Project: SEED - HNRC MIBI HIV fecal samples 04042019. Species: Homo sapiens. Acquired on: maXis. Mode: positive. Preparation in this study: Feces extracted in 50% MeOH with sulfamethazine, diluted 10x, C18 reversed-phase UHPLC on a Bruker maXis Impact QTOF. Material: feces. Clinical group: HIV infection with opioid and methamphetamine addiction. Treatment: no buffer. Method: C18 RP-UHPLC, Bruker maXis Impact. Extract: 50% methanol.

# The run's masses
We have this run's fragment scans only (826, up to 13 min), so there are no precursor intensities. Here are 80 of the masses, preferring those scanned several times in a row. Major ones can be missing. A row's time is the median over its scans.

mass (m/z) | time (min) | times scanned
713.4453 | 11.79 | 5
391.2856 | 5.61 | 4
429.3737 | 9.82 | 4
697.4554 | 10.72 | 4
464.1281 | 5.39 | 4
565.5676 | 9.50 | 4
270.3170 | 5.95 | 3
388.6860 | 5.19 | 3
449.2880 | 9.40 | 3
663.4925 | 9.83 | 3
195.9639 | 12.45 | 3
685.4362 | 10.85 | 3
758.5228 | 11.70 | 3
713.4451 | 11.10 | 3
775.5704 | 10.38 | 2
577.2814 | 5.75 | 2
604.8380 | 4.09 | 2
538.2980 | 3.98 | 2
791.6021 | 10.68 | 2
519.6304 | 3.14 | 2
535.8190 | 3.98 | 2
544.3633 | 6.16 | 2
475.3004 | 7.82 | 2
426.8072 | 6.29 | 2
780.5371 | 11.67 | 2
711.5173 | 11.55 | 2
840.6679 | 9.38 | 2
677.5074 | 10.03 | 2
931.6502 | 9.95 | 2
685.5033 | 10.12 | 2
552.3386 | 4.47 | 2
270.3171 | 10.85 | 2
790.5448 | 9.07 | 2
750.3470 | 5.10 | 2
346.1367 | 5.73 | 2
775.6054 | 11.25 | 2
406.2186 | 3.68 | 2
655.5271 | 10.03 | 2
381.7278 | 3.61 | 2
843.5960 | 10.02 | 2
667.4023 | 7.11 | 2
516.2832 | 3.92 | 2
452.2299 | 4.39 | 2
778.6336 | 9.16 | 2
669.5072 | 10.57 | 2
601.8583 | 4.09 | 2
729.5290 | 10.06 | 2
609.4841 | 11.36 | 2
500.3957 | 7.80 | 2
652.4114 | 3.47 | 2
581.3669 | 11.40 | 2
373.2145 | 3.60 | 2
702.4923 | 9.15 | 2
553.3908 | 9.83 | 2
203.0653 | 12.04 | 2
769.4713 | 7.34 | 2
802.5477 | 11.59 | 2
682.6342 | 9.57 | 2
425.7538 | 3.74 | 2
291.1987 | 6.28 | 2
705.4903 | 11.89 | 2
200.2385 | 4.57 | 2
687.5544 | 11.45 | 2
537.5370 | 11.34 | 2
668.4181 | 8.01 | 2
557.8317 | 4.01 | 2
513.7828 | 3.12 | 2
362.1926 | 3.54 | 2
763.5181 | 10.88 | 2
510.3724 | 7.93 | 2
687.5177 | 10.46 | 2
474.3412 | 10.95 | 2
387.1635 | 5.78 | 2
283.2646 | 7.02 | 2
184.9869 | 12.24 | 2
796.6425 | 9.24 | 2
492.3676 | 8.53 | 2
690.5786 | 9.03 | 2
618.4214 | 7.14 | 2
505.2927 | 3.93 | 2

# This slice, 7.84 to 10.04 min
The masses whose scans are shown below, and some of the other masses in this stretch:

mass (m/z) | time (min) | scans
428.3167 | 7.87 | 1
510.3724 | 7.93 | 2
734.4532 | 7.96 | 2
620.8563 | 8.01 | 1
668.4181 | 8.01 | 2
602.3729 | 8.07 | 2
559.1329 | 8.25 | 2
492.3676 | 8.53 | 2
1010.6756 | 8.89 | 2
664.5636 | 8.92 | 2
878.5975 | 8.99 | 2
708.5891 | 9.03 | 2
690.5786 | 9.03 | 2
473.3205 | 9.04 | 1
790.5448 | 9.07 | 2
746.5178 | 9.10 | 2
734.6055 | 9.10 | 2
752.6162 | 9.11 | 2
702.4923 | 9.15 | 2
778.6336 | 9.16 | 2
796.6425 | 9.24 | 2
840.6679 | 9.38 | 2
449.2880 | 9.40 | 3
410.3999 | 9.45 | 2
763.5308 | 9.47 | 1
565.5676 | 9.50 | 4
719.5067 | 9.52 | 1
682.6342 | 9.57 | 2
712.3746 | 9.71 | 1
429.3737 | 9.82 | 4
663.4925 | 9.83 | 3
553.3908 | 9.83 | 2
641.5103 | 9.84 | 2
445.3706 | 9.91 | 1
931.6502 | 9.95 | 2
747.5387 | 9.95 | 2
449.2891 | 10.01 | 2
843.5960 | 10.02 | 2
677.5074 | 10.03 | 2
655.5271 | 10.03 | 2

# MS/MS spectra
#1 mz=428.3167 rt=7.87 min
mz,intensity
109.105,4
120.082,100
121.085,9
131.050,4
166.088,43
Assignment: C27H41NO3, seen as [M+H]+: FA 18:2 amide of phenylalanine. (N-acyl amide).
Fragment ions: m/z 120.082 C8H10N+ | m/z 131.050 C9H7O+ | m/z 166.088 C9H12NO2+

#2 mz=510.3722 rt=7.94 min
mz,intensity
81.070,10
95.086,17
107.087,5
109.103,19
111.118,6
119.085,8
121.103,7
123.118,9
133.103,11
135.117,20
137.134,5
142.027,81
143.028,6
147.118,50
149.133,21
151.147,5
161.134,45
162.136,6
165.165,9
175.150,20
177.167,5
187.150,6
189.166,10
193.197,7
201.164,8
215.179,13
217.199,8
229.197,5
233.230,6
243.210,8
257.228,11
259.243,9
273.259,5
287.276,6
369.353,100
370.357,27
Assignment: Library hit: CC(C)CCCC(C)C1CCC2C3CC=C4CC(OP(=O)(O)OCCN)CCC4(C)C3CCC12C; C29H52NO4P; [M+H]+.
Fragment ions: m/z 81.070 C6H9+ | m/z 95.086 C7H11+ | m/z 107.087 C8H11+ | m/z 109.103 C8H13+ | m/z 111.118 C8H15+ | m/z 119.085 C9H11+ | m/z 121.103 C9H13+ | m/z 123.118 C9H15+ | m/z 133.103 C10H13+ | m/z 135.117 C10H15+ | m/z 137.134 C10H17+ | m/z 142.027 C2H9NO4P+ | m/z 147.118 C11H15+ | m/z 149.133 C11H17+ | m/z 161.134 C12H17+ | m/z 165.165 C12H21+ | m/z 175.150 C13H19+ | m/z 187.150 C14H19+ | m/z 189.166 C14H21+ | m/z 201.164 C15H21+ | m/z 229.197 C17H25+ | m/z 257.228 C19H29+ | m/z 259.243 C19H31+ | m/z 273.259 C20H33+ | m/z 287.276 C21H35+ | m/z 369.353 C27H45+ (piece *C1CCC2(C)C(=CCC3C2CCC2(C)C(C(C)CCCC(C)C)CCC32)C1)

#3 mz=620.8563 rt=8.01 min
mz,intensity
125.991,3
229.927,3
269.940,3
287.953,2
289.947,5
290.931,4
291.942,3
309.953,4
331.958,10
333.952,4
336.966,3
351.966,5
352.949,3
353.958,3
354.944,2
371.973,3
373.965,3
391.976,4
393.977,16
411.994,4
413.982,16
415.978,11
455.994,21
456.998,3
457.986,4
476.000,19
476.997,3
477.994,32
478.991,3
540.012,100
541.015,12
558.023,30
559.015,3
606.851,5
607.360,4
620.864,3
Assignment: Likely inorganic or metal-containing ion. (p = 0.80)

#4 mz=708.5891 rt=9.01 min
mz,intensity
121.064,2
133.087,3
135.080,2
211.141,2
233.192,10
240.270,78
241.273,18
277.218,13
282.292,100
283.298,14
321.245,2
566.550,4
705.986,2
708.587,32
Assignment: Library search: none. Candidate ion formulas, none certain: C46H78NO4+, score 0.09.

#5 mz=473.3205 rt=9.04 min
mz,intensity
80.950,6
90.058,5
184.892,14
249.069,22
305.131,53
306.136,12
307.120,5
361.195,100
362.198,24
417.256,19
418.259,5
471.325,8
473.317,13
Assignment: C29H46O3P+; most likely C29H45O3P as [M+H]+. No structure assigned. (p = 0.93). Likely class: Benzene and substituted derivatives.
Chance of each structure for C29H45O3P [M+H]+: CC(C)(C)c1ccc(OP(C)(=O)Oc2ccc(C(C)(C)C)cc2C(C)(C)C)c(C(C)(C)C)c1 0.25 | bis(2,4-ditert-butylphenyl) methyl phosphite, COP(Oc1ccc(C(C)(C)C)cc1C(C)(C)C)Oc1ccc(C(C)(C)C)cc1C(C)(C)C 0.14 | Cc1cc(C(C)(C)C)c(OP(O)Oc2ccc(C(C)(C)C)cc2C(C)(C)C)c(C(C)(C)C)c1 0.11 | other 0.50
Fragment ions: m/z 249.069 C13H14O3P+ | m/z 305.131 C17H22O3P+ | m/z 361.195 C21H30O3P+ | m/z 417.256 C25H38O3P+ | m/z 473.317 precursor

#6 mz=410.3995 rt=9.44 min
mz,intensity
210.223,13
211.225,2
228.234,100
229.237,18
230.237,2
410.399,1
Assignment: Ion formula C26H52NO2+; adduct and structure open. (p = 0.97). Likely class: Fatty Acyls.
Fragment ions: m/z 210.223 C14H28N+ | m/z 228.234 C14H30NO+ | m/z 410.399 precursor

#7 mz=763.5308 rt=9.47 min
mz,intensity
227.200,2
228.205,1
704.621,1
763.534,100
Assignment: Ion formula probably C42H76NaO10+. Another ion of the same compound would help confirm this.

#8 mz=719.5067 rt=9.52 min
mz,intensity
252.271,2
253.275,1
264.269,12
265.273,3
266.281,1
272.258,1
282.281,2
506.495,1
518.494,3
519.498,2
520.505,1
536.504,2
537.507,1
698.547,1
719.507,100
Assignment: Ion formula probably C40H72NaO9+. Another ion of the same compound would help confirm this.

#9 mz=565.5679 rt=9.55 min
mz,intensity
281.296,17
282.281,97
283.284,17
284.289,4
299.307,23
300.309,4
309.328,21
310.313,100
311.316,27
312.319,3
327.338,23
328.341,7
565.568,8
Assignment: [M+H]+ of C36H72N2O2; probably N-[2-(hexadecanoylamino)ethyl]octadecanamide, CCCCCCCCCCCCCCCCCC(=O)NCCNC(=O)CCCCCCCCCCCCCCC or a near isomer. (p = 0.73).
Fragment ions: m/z 281.296 C18H37N2+ | m/z 282.281 C18H36NO+ | m/z 299.307 C18H39N2O+ | m/z 309.328 C20H41N2+ | m/z 310.313 C20H40NO+ | m/z 327.338 C20H43N2O+ | m/z 565.568 precursor

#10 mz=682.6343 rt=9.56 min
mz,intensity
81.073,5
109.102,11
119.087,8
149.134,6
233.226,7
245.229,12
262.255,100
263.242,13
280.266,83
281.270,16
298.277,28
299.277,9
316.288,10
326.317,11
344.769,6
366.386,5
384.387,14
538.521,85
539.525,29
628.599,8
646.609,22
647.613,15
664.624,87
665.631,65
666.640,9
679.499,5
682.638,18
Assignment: C42H84NO5+; most likely C42H83NO5 as [M+H]+. No structure assigned. (p = 0.97). Likely class: Sphingolipids.
Fragment ions: m/z 109.102 C8H13+ | m/z 119.087 C9H11+ | m/z 149.134 C11H17+ | m/z 245.229 C18H29+ | m/z 262.255 C18H32N+ | m/z 280.266 C18H34NO+ | m/z 298.277 C18H36NO2+ | m/z 316.288 C18H38NO3+ | m/z 384.387 C24H50NO2+ | m/z 538.521 C34H68NO3+ | m/z 664.624 C42H82NO4+ | m/z 682.638 precursor

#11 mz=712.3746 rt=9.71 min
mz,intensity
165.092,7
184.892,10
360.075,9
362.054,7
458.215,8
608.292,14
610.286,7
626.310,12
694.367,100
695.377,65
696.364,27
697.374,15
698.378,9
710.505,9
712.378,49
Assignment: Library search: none. Candidate ion formulas, none certain: C42H51FN3O6+, score 0.60; C32H58NO16+, score 0.35. If right, neutral C42H50FN3O6, [M+H]+. Assuming C42H51FN3O6+: assigned ions: 694.367 C42H49FN3O5+, 165.092 C10H13O2+. Neutral losses: H2O to 694.367.

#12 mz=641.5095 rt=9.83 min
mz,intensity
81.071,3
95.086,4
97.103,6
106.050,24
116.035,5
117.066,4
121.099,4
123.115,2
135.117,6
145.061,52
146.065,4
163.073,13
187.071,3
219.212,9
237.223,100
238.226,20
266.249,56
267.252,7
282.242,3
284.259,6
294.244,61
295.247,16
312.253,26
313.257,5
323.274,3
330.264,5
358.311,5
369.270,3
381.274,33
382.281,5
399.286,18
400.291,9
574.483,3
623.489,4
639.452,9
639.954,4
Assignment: C36H69N2O7+; most likely C36H68N2O7 as [M+H]+. No structure assigned. (p = 0.99). Likely class: Carboxylic acids and derivatives.
Chance of each structure for C36H68N2O7 [M+H]+: Topostin D (D640), CCCCCCCCCCCCCC(CC(=O)NCC(=O)NC(CO)C(=O)O)OC(=O)CCCCCCCCCCCC(C)C 0.21 | CC(C)CCCCCCCCCCCC(=O)OC(CCCCCCCCCCC(C)C)CC(=O)NCC(=O)NC(CO)C(=O)O 0.20 | NAGlySer 15:0/16:0, CCCCCCCCCCCCCCC(=O)OC(CCCCCCCC)CCCCCCC(=O)NCC(=O)NC(CO)C(=O)O 0.13 | other 0.46
Fragment ions: m/z 106.050 C3H8NO3+ | m/z 116.035 C4H6NO3+ | m/z 135.117 C10H15+ | m/z 145.061 C5H9N2O3+ | m/z 163.073 C5H11N2O4+ | m/z 219.212 C16H27+ | m/z 237.223 C16H29O+ | m/z 266.249 C17H32NO+ | m/z 284.259 C17H34NO2+ | m/z 294.244 C18H32NO2+ | m/z 312.253 C18H34NO3+ | m/z 330.264 C18H36NO4+ | m/z 399.286 C21H39N2O5+

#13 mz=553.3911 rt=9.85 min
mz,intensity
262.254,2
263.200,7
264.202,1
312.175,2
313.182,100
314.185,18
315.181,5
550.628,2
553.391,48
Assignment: C30H58NaO5S+; most likely C30H58O5S as [M+Na]+. No structure assigned. (p = 0.71).
Chance of each structure for C30H58O5S [M+Na]+: Didodecyl 3,3'-sulphinylbispropionate, CCCCCCCCCCCCOC(=O)CC[S+]([O-])CCC(=O)OCCCCCCCCCCCC 0.37 | other 0.63
Fragment ions: m/z 263.200 C15H28NaO2+ | m/z 313.182 C15H30NaO3S+ | m/z 553.391 precursor

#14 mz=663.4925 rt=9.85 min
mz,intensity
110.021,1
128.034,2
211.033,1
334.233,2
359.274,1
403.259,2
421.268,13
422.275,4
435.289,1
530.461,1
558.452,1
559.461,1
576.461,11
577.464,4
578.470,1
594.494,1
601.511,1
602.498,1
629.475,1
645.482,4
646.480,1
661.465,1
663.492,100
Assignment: Elutes with scan 12, and together they fit one molecule, C36H68N2O7, as [M+H]+ there and [M+Na]+ here. [M+Na]+ of C36H68N2O7; a weak lead is Topostin D (D640), CCCCCCCCCCCCCC(CC(=O)NCC(=O)NC(CO)C(=O)O)OC(=O)CCCCCCCCCCCC(C)C or something close to it. (p = 0.52). Likely class: Carboxylic acids and derivatives.
Fragment ions: m/z 128.034 C3H7NNaO3+ | m/z 334.233 C24H30O+• | m/z 403.259 C21H36N2NaO4+ | m/z 421.268 C21H38N2NaO5+ | m/z 435.289 C22H40N2NaO5+ | m/z 559.461 C32H63O7+ | m/z 576.461 C33H63NNaO5+ | m/z 645.482 C36H66N2NaO6+ | m/z 663.492 precursor

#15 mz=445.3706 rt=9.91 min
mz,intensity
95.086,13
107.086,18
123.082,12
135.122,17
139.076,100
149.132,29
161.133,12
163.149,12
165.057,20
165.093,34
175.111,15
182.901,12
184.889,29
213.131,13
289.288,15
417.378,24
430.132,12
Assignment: Ion formula probably C29H49O3+. A better scan would help confirm this. (p = 0.83).
Fragment ions: m/z 95.086 C7H11+ | m/z 107.086 C8H11+ | m/z 123.082 C8H11O+ | m/z 139.076 C8H11O2+ | m/z 161.133 C12H17+ | m/z 163.149 C12H19+ | m/z 165.093 C10H13O2+ | m/z 417.378 C28H49O2+

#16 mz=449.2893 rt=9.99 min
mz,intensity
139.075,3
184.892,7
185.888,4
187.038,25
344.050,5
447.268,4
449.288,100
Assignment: Ion formula probably C24H42NaO6+. Another ion of the same compound would help confirm this. (p = 0.68).
Fragment ions: m/z 139.075 C6H12NaO2+ | m/z 449.288 precursor

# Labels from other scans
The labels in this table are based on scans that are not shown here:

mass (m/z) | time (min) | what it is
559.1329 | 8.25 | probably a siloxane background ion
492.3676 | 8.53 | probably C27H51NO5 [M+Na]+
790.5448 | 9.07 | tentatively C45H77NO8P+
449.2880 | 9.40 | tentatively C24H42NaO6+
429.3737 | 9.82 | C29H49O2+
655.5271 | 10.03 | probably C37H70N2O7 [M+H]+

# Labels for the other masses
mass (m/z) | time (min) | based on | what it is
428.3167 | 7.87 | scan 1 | putatively FA 18:2 amide of phenylalanine, C27H41NO3 [M+H]+
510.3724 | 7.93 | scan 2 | putatively CC(C)CCCC(C)C1CCC2C3CC=C4CC(OP(=O)(O)OCCN)CCC4(C)C3CCC12C, C29H52NO4P [M+H]+
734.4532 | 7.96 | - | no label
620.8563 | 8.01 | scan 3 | probably an inorganic or metal-containing ion
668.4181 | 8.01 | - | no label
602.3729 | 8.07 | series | likely a PEG-type polymer or detergent, in a series 44.026 Da apart in neutral mass
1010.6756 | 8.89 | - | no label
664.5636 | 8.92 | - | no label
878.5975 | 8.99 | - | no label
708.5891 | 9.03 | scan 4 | no label
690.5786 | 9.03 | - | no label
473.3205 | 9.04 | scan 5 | probably C29H45O3P [M+H]+
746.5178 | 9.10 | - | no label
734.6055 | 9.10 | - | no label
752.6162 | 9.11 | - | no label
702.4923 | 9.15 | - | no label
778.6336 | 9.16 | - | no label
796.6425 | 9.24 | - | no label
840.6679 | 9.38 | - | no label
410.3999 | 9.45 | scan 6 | C26H52NO2+
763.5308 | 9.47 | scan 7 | tentatively C42H76NaO10+
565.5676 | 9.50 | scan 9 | likely N-[2-(hexadecanoylamino)ethyl]octadecanamide or an isomer, C36H72N2O2 [M+H]+, usually a lab contaminant
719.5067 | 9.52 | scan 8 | tentatively C40H72NaO9+
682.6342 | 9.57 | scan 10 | probably C42H83NO5 [M+H]+
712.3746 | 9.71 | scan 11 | no label
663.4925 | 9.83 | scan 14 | tentatively Topostin D (D640) or an isomer, C36H68N2O7 [M+Na]+
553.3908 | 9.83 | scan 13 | probably C30H58O5S [M+Na]+
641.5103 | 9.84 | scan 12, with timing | probably [M+H]+ of the molecule that gives 663.4925 (tentatively Topostin D (D640) or an isomer)
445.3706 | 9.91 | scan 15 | tentatively C29H49O3+
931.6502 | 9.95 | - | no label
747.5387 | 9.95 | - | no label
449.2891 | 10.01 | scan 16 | tentatively C24H42NaO6+
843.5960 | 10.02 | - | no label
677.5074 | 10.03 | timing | probably [M+Na]+ of the molecule that gives 655.5271 (C37H70N2O7)

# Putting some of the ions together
- At 9.83 min, 2 masses probably come from one molecule, tentatively Topostin D (D640) or an isomer (C36H68N2O7): 663.4925 [M+Na]+ and 641.5103 [M+H]+.
- At 10.03 min, 2 masses probably come from one molecule, C37H70N2O7: 655.5271 [M+H]+ and 677.5074 [M+Na]+.